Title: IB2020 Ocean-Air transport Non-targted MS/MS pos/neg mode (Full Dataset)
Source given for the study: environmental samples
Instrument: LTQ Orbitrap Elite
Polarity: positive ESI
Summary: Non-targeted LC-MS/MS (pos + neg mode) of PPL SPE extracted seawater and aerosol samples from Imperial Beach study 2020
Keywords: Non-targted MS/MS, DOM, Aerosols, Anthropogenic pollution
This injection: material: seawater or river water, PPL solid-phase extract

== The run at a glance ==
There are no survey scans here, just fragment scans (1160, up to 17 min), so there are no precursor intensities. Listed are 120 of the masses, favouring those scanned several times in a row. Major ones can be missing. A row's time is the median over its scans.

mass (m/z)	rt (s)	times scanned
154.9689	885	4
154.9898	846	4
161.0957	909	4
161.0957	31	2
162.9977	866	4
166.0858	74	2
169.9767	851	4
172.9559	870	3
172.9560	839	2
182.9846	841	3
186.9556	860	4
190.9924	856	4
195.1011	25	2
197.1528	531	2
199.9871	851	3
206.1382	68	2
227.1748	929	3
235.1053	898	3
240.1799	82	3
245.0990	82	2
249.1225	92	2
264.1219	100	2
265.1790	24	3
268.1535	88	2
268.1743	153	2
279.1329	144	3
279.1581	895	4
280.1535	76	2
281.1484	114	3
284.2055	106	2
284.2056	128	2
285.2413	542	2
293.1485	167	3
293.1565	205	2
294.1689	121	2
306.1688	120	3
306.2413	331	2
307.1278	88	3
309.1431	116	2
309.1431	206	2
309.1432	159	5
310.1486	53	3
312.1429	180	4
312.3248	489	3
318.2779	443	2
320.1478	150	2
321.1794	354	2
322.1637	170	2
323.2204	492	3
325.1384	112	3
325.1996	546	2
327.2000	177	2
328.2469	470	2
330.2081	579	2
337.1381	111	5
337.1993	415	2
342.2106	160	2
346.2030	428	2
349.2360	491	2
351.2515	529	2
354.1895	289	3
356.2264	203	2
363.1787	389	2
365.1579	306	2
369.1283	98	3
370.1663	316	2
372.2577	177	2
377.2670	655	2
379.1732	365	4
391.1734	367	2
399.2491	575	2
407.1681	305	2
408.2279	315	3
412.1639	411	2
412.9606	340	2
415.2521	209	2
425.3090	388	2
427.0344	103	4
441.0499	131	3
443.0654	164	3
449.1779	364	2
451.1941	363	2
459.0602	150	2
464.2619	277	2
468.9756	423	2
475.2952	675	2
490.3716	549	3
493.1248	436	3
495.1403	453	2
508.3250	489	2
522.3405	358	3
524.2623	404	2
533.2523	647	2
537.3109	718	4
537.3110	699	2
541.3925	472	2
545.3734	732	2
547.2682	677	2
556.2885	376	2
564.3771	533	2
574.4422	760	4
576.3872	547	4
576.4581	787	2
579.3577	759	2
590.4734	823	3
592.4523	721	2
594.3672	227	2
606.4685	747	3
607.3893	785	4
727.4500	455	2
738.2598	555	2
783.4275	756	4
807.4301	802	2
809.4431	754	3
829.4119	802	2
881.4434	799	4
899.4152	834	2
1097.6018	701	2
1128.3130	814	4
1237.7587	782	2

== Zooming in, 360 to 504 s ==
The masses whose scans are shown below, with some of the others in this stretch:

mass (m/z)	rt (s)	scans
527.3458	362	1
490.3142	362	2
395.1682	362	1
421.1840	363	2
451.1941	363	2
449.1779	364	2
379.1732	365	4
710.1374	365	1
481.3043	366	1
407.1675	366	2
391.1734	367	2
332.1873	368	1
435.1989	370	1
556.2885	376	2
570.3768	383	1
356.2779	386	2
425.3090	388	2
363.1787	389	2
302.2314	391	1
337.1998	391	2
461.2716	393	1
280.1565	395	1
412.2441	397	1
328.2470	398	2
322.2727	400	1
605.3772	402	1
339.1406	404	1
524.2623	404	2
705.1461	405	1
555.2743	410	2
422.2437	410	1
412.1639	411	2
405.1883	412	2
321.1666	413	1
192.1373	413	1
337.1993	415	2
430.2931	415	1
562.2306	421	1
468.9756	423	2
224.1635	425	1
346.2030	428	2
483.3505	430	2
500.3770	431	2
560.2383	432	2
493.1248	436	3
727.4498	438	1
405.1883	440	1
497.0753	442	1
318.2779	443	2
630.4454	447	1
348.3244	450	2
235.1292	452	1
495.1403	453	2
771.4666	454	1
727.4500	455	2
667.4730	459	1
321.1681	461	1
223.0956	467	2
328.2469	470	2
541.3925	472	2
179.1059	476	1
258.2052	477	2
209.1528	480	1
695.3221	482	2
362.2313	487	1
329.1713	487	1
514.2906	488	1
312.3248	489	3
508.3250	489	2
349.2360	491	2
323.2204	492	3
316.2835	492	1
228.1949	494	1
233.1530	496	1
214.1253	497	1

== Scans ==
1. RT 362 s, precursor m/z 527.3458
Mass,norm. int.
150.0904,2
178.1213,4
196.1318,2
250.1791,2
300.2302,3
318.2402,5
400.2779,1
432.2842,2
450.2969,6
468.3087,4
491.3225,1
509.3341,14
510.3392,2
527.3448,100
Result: Composition C31H47N2O5+; not identified further. (p = 0.98).
Assigned peaks:
  150.0904: C9H12NO+
  178.1213: C11H16NO+
  196.1318: C11H18NO2+
  250.1791: C15H24NO2+
  300.2302: C20H30NO+
  318.2402: C20H32NO2+
  432.2842: C26H40O5+•
  450.2969: C29H40NO3+ (loss of C2H7NO2)
  468.3087: C29H42NO4+ (loss of C2H5NO)
  491.3225: C31H43N2O3+ (loss of 2 H2O)
  509.3341: C31H45N2O4+ (loss of H2O)
  527.3448: C31H47N2O5+ precursor

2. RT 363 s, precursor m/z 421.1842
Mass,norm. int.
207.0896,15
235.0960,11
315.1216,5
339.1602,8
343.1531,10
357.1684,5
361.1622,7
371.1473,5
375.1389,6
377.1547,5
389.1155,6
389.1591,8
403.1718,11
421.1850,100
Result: Ion C22H29O8+, likely [M+H]+ of C22H28O8; structure open.

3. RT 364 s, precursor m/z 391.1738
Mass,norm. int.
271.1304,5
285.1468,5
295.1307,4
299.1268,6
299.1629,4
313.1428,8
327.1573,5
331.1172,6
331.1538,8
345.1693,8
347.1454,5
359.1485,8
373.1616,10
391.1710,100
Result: Ion C21H27O7+, likely [M+H]+ of C21H26O7; structure open.

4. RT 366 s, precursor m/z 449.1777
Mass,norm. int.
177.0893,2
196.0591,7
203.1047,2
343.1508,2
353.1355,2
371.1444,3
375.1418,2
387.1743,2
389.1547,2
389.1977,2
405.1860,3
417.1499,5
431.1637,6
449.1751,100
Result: Best ion formula, uncertain: C23H29O9+. This scan alone may not settle the call.

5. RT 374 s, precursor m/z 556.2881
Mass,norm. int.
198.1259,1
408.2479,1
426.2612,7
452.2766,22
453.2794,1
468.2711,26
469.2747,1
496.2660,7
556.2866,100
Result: Mass differences fit C2H4O2 to 496.2660. Candidate ion formulas, none certain: C26H47NNaO8S+, score 0.27.

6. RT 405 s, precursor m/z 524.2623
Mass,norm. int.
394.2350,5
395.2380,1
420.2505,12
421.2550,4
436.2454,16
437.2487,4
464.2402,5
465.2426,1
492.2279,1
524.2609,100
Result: Best ion formula, uncertain: C30H38NO7+. (p = 0.69).
Assigned peaks:
  394.2350: C25H32NO3+
  420.2505: C27H34NO3+
  436.2454: C27H34NO4+ (loss of C3H4O3)
  464.2402: C28H34NO5+ (loss of C2H4O2)
  524.2609: C30H38NO7+ precursor

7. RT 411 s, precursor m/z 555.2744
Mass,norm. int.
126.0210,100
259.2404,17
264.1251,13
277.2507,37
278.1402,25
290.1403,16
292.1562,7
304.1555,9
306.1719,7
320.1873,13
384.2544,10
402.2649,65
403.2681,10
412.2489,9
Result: Ion C24H47N2O8S2+, likely [M+H]+ of C24H46N2O8S2; structure open. (p = 0.74).
Assigned peaks:
  126.0210: C2H8NO3S+
  259.2404: C19H31+
  264.1251: C11H22NO4S+
  277.2507: C19H33O+
  278.1402: C12H24NO4S+
  290.1403: C13H24NO4S+
  292.1562: C13H26NO4S+
  304.1555: C14H26NO4S+
  306.1719: C14H28NO4S+
  320.1873: C15H30NO4S+
  384.2544: C21H38NO3S+
  402.2649: C21H40NO4S+
  412.2489: C22H38NO4S+

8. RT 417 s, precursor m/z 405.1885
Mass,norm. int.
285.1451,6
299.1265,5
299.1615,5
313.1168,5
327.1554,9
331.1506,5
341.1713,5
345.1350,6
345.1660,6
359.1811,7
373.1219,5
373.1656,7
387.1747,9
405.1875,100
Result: Best ion formula, uncertain: C22H29O7+.

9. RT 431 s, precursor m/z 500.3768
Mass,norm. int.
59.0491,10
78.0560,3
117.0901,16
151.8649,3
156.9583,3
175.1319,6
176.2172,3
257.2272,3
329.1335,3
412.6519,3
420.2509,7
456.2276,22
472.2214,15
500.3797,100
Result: Small ions: 117.0901 C6H13O2+, 59.0491 C3H7O+.

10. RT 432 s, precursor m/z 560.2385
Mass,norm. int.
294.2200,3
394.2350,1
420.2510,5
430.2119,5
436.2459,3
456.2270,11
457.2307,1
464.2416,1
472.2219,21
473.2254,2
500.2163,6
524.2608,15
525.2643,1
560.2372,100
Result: Mass differences fit HCl to 524.2608, C2H4O2 to 500.2163.

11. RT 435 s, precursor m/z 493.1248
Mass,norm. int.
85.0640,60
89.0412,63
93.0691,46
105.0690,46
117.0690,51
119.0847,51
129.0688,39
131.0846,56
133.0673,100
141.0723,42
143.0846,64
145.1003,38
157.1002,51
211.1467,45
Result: Small ions: 157.1002 C12H13+, 145.1003 C11H13+, 143.0846 C11H11+, 131.0846 C10H11+, 129.0688 C10H9+, 119.0847 C9H11+, 117.0690 C9H9+, 105.0690 C8H9+, 93.0691 C7H9+, 85.0640 C5H9O+. Candidate ion formulas, none certain: C22H25N2O9S+, score 0.15.

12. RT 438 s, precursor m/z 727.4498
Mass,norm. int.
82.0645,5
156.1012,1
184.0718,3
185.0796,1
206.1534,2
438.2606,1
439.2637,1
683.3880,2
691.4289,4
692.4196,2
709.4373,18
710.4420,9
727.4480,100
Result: Ion C41H63N2O9+, likely [M+H]+ of C41H62N2O9; structure open. (p = 0.73).
Assigned peaks:
  82.0645: C5H8N+
  156.1012: C8H14NO2+
  185.0796: C9H13O4+
  206.1534: C13H20NO+
  438.2606: C27H36NO4+
  691.4289: C41H59N2O7+ (loss of 2 H2O)
  709.4373: C41H61N2O8+ (loss of H2O)
  727.4480: C41H63N2O9+ precursor

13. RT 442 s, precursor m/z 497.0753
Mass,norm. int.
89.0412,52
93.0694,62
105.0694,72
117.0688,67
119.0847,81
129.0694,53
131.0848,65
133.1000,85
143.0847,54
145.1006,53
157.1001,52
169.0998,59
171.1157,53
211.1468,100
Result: Small ions: 171.1157 C13H15+, 169.0998 C13H13+, 157.1001 C12H13+, 145.1006 C11H13+, 143.0847 C11H11+, 133.1000 C10H13+, 131.0848 C10H11+, 129.0694 C10H9+, 119.0847 C9H11+, 117.0688 C9H9+, 105.0694 C8H9+, 93.0694 C7H9+.

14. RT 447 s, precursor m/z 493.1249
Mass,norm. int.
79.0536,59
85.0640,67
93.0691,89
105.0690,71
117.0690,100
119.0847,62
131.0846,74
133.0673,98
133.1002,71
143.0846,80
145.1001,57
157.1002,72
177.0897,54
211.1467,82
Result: Small ions: 157.1002 C12H13+, 145.1001 C11H13+, 143.0846 C11H11+, 133.1002 C10H13+, 131.0846 C10H11+, 119.0847 C9H11+, 117.0690 C9H9+, 105.0690 C8H9+, 93.0691 C7H9+, 85.0640 C5H9O+, 79.0536 C6H7+. Candidate ion formulas, none certain: C22H25N2O9S+, score 0.17.

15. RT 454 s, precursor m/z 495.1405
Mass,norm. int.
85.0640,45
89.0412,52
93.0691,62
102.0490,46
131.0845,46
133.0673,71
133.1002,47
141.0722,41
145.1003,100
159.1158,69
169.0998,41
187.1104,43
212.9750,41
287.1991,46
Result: Small ions: 169.0998 C13H13+, 159.1158 C12H15+, 145.1003 C11H13+, 133.1002 C10H13+, 131.0845 C10H11+, 93.0691 C7H9+, 85.0640 C5H9O+. Candidate ion formulas, none certain: C22H27N2O9S+, score 0.14.

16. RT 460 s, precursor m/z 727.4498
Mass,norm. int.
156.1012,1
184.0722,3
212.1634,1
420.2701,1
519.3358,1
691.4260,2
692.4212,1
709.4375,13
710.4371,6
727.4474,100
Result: Ion C41H63N2O9+, likely [M+H]+ of C41H62N2O9; structure open. (p = 0.75).
Assigned peaks:
  156.1012: C8H14NO2+
  212.1634: C12H22NO2+
  691.4260: C41H59N2O7+ (loss of 2 H2O)
  709.4375: C41H61N2O8+ (loss of H2O)
  727.4474: C41H63N2O9+ precursor

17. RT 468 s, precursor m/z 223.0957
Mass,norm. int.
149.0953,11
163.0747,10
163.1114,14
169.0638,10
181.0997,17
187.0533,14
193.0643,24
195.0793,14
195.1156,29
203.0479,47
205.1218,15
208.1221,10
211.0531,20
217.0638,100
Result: Composition C12H15O4+; not identified further. This scan alone may not settle the call.

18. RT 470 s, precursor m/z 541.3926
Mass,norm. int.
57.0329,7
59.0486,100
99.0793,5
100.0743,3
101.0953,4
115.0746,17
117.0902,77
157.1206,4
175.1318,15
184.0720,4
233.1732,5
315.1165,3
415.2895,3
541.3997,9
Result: [M+H]+ of C27H56O10. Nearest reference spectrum PPG (9), CC(O)COC(C)COC(C)COC(C)COC(C)COC(C)COC(C)COC(C)COC(C)CO; the fit is partial, so an isomer is as likely. (Organic oxygen compounds > Organooxygen compounds).
Assigned peaks:
  57.0329: C3H5O+
  59.0486: C3H7O+
  99.0793: C6H11O+
  101.0953: C6H13O+
  115.0746: C6H11O2+
  117.0902: C6H13O2+
  175.1318: C9H19O3+
  233.1732: C12H25O4+

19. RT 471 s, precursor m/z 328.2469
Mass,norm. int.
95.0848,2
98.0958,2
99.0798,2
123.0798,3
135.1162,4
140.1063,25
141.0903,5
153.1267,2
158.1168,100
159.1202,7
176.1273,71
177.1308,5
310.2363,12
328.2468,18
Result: C18H33NO4, [M+H]+, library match (level 2). SMILES CC(C)CC1NC(=O)CCCCCCCC(C)OC(=O)CC1O Stereochemistry is not determined.
Assigned peaks:
  123.0798: C8H11O+
  135.1162: C10H15+
  140.1063: C8H14NO+
  158.1168: C8H16NO2+
  176.1273: C8H18NO3+
  310.2363: C18H32NO3+ (loss of H2O)
  328.2468: C18H34NO4+ precursor

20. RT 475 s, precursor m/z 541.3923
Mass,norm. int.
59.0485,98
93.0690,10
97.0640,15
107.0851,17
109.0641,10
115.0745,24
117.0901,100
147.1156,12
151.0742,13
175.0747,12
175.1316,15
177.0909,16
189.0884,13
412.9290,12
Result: [M+H]+ of C27H56O10, probably PPG (9), CC(O)COC(C)COC(C)COC(C)COC(C)COC(C)COC(C)COC(C)COC(C)CO. (p = 0.87). Likely class: Organooxygen compounds.
Chance of each structure for C27H56O10 [M+H]+:
  PPG (9), CC(O)COC(C)COC(C)COC(C)COC(C)COC(C)COC(C)COC(C)COC(C)CO 0.87
  other 0.13
Assigned peaks:
  59.0485: C3H7O+
  93.0690: C7H9+
  97.0640: C6H9O+
  107.0851: C8H11+
  109.0641: C7H9O+
  115.0745: C6H11O2+
  117.0901: C6H13O2+
  147.1156: C11H15+
  151.0742: C9H11O2+
  175.0747: C11H11O2+
  175.1316: C9H19O3+

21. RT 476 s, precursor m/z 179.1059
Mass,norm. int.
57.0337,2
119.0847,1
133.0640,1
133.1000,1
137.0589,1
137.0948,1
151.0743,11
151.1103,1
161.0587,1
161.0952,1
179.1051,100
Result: Composition C11H15O2+; not identified further. (p = 1.00).
Assigned peaks:
  57.0337: C3H5O+
  119.0847: C9H11+ (loss of C2H4O2)
  133.0640: C9H9O+ (loss of C2H6O)
  133.1000: C10H13+ (loss of CH2O2)
  137.0589: C8H9O2+ (loss of C3H6)
  137.0948: C9H13O+ (loss of C2H2O)
  151.0743: C9H11O2+ (loss of C2H4)
  151.1103: C10H15O+ (loss of CO)
  161.0952: C11H13O+ (loss of H2O)
  179.1051: C11H15O2+ precursor

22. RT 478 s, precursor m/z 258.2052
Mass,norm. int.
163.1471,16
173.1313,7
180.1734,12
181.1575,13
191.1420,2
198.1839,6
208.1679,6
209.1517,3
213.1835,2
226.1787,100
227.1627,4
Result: Ion C14H28NO3+, likely [M+H]+ of C14H27NO3; structure open. (p = 0.98). Likely class: Fatty Acyls.
Chance of each structure for C14H27NO3 [M+H]+:
  COC(=O)CCCCCCCCCCCC(N)=O (in silico) 0.08
  14-amino-14-oxotetradecanoic acid, NC(=O)CCCCCCCCCCCCC(=O)O (in silico) 0.03
  other 0.89
Assigned peaks:
  163.1471: C12H19+
  173.1313: C13H17+
  180.1734: C12H22N+ (loss of C2H6O3)
  181.1575: C12H21O+ (loss of C2H7NO2)
  198.1839: C12H24NO+ (loss of C2H4O2)
  208.1679: C13H22NO+
  226.1787: C13H24NO2+ (loss of CH4O)

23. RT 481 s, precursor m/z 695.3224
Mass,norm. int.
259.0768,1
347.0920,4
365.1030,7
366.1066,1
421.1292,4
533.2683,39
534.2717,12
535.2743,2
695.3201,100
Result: Best ion formula, uncertain: C33H52NaO14+.
Assigned peaks:
  347.0920: C12H20NaO10+
  365.1030: C12H22NaO11+
  421.1292: C15H26NaO12+
  533.2683: C27H42NaO9+
  695.3201: C33H52NaO14+ precursor

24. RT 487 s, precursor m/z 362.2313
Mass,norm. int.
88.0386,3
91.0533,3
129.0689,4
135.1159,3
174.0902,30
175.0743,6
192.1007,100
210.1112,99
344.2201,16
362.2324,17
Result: Ion C21H32NO4+, likely [M+H]+ of C21H31NO4; structure open. (p = 0.72).
Assigned peaks:
  129.0689: C10H9+
  174.0902: C11H12NO+
  175.0743: C11H11O2+
  192.1007: C11H14NO2+
  210.1112: C11H16NO3+
  344.2201: C21H30NO3+ (loss of H2O)
  362.2324: C21H32NO4+ precursor

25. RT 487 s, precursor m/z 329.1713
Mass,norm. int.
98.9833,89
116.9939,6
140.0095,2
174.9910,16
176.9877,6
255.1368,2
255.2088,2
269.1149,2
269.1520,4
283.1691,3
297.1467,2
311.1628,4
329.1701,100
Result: Composition C18H26NaO4+; not identified further. This ion alone may not settle the call. (p = 0.92).
Assigned peaks:
  269.1520: C18H21O2+
  329.1701: C18H26NaO4+ precursor

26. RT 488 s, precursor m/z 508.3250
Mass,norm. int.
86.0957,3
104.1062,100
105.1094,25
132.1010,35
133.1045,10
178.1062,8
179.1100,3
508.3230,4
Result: Tentatively CCC=CCC=CCC=CCC=CCC=CCC(=O)OCC(O)COC(OCC[N+](C)(C)C)C(=O)[O-] or a related isomer (C28H45NO7, [M+H]+). (p = 0.70).
Assigned peaks:
  104.1062: C5H14NO+
  132.1010: C6H14NO2+
  178.1062: C7H16NO4+
  508.3230: C28H46NO7+ precursor

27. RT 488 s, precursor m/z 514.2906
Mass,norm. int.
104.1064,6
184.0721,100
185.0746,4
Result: LPC 18:5, C26H44NO7P, [M+H]+; lysophosphatidylcholine by its class-specific fragments. Double-bond position and branching are not determined.
Assigned peaks:
  104.1064: C5H14NO+
  184.0721: C5H15NO4P+

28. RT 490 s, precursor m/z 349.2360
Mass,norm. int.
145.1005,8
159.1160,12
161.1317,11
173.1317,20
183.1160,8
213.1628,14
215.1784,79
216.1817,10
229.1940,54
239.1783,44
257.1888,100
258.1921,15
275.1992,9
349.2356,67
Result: Composition C21H33O4+; not identified further. (p = 1.00).
Assigned peaks:
  145.1005: C11H13+
  159.1160: C12H15+
  161.1317: C12H17+
  173.1317: C13H17+
  183.1160: C14H15+
  213.1628: C16H21+
  215.1784: C16H23+
  229.1940: C17H25+
  239.1783: C18H23+
  257.1888: C18H25O+ (loss of C3H8O3)
  275.1992: C18H27O2+ (loss of C3H6O2)
  349.2356: C21H33O4+ precursor

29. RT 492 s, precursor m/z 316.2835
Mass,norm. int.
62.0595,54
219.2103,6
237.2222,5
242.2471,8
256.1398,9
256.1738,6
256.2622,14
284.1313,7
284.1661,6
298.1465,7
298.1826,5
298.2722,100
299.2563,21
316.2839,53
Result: Ion C18H38NO3+, likely [M+H]+ of C18H37NO3; structure open. (p = 0.95).
Chance of each structure for C18H37NO3 [M+H]+:
  CCCCCCCCCCCCCC(O)CC(=O)NCCO (in silico) 0.11
  other 0.89
Assigned peaks:
  62.0595: C2H8NO+
  242.2471: C15H32NO+ (loss of C3H6O2)
  256.2622: C16H34NO+ (loss of C2H4O2)
  298.2722: C18H36NO2+ (loss of H2O)
  299.2563: C18H35O3+ (loss of NH3)
  316.2839: C18H38NO3+ precursor

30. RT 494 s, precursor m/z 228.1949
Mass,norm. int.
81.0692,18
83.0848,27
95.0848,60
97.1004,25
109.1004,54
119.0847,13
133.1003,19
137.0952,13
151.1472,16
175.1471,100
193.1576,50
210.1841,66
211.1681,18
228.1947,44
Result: Composition C13H26NO2+; not identified further. (p = 1.00). Likely class: Fatty Acyls.
Assigned peaks:
  81.0692: C6H9+
  83.0848: C6H11+
  95.0848: C7H11+
  97.1004: C7H13+
  109.1004: C8H13+
  119.0847: C9H11+
  133.1003: C10H13+
  151.1472: C11H19+ (loss of C2H7NO2)
  175.1471: C13H19+ (loss of 2 H2O + NH3)
  193.1576: C13H21O+ (loss of H2O + NH3)
  210.1841: C13H24NO+ (loss of H2O)
  211.1681: C13H23O2+ (loss of NH3)
  228.1947: C13H26NO2+ precursor

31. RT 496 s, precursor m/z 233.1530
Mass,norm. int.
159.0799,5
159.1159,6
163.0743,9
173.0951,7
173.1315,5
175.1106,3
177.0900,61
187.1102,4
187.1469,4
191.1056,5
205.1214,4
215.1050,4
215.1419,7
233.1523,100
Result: Composition C15H21O2+; not identified further. (p = 1.00).
Assigned peaks:
  159.0799: C11H11O+ (loss of C4H10O)
  159.1159: C12H15+ (loss of C3H6O2)
  163.0743: C10H11O2+ (loss of C5H10)
  173.0951: C12H13O+ (loss of C3H8O)
  173.1315: C13H17+ (loss of C2H4O2)
  175.1106: C12H15O+ (loss of C3H6O)
  177.0900: C11H13O2+ (loss of C4H8)
  187.1102: C13H15O+ (loss of C2H6O)
  187.1469: C14H19+ (loss of CH2O2)
  191.1056: C12H15O2+ (loss of C3H6)
  205.1214: C13H17O2+ (loss of C2H4)
  215.1419: C15H19O+ (loss of H2O)
  233.1523: C15H21O2+ precursor

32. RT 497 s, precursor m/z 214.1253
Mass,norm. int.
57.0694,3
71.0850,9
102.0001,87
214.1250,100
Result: Best structure, with high confidence: Octhilinone, CCCCCCCCn1sccc1=O (C11H19NOS, [M+H]+). (p = 0.97).
Chance of each structure for C11H19NOS [M+H]+:
  Octhilinone, CCCCCCCCn1sccc1=O 0.97
  other 0.03
Assigned peaks:
  71.0850: C5H11+
  102.0001: C3H4NOS+
  214.1250: C11H20NOS+ precursor

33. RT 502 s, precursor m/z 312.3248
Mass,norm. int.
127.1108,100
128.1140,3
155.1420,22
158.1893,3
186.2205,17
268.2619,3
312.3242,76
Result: Composition C20H42NO+; not identified further. (p = 1.00).
Assigned peaks:
  127.1108: C8H15O+
  155.1420: C10H19O+
  186.2205: C12H28N+
  312.3242: C20H42NO+ precursor

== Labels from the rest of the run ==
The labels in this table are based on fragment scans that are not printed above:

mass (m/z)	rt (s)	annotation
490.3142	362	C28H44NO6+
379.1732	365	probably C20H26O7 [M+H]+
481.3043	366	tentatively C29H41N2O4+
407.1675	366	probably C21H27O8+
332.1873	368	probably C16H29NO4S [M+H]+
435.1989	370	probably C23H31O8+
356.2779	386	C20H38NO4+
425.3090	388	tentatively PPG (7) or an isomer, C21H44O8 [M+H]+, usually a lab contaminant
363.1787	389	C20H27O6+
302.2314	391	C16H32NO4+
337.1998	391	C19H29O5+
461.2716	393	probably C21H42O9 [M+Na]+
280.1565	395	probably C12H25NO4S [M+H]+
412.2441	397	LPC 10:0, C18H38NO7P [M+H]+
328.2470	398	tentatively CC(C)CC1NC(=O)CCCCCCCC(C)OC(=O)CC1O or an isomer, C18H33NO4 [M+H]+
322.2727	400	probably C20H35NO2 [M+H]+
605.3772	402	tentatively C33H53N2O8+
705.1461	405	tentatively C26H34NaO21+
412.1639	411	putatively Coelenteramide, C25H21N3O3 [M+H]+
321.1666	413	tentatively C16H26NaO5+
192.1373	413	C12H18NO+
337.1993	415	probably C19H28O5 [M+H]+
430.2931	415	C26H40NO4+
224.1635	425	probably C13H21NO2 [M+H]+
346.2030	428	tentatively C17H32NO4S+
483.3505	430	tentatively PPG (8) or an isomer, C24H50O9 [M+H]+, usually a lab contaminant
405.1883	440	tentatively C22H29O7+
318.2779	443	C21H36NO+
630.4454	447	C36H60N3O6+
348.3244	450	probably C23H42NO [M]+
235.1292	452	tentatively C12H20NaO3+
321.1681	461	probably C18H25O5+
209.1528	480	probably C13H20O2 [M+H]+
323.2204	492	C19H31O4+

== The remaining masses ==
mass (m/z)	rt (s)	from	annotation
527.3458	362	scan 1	C31H47N2O5+
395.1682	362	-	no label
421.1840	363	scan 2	probably C22H28O8 [M+H]+
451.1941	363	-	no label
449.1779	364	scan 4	tentatively C23H29O9+
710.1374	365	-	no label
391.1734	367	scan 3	probably C21H26O7 [M+H]+
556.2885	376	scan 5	no label
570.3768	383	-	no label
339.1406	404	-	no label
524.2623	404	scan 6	tentatively C30H38NO7+
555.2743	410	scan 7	probably C24H46N2O8S2 [M+H]+
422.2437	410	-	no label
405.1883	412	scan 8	tentatively C22H29O7+
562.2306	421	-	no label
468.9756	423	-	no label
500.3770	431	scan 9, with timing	probably [M+NH4]+ of the molecule that gives 483.3505 (tentatively PPG (8) or an isomer), usually a lab contaminant
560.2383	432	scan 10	no label
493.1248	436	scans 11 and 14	no label
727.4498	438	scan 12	probably C41H62N2O9 [M+H]+
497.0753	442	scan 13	no label
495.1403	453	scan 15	no label
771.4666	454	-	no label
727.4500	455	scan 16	probably C41H62N2O9 [M+H]+
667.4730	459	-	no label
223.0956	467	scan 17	probably C12H15O4+
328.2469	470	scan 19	putatively CC(C)CC1NC(=O)CCCCCCCC(C)OC(=O)CC1O, C18H33NO4 [M+H]+
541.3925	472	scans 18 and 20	likely PPG (9), C27H56O10 [M+H]+, usually a lab contaminant
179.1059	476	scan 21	C11H15O2+
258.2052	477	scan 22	probably C14H27NO3 [M+H]+
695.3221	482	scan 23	tentatively C33H52NaO14+
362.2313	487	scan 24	probably C21H31NO4 [M+H]+
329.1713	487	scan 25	probably C18H26NaO4+
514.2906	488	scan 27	LPC 18:5, C26H44NO7P [M+H]+
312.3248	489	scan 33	C20H42NO+
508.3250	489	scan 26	tentatively CCC=CCC=CCC=CCC=CCC=CCC(=O)OCC(O)COC(OCC[N+](C)(C)C)C(=O)[O-] or an isomer, C28H45NO7 [M+H]+
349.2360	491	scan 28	C21H33O4+
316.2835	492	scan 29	probably C18H37NO3 [M+H]+
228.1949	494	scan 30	C13H26NO2+
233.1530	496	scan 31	C15H21O2+
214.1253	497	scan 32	Octhilinone, C11H19NOS [M+H]+, usually a lab contaminant

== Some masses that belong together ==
- At 430 s, 2 masses probably come from one molecule, tentatively PPG (8) or an isomer (C24H50O9), usually a lab contaminant: 483.3505 [M+H]+ and 500.3770 [M+NH4]+.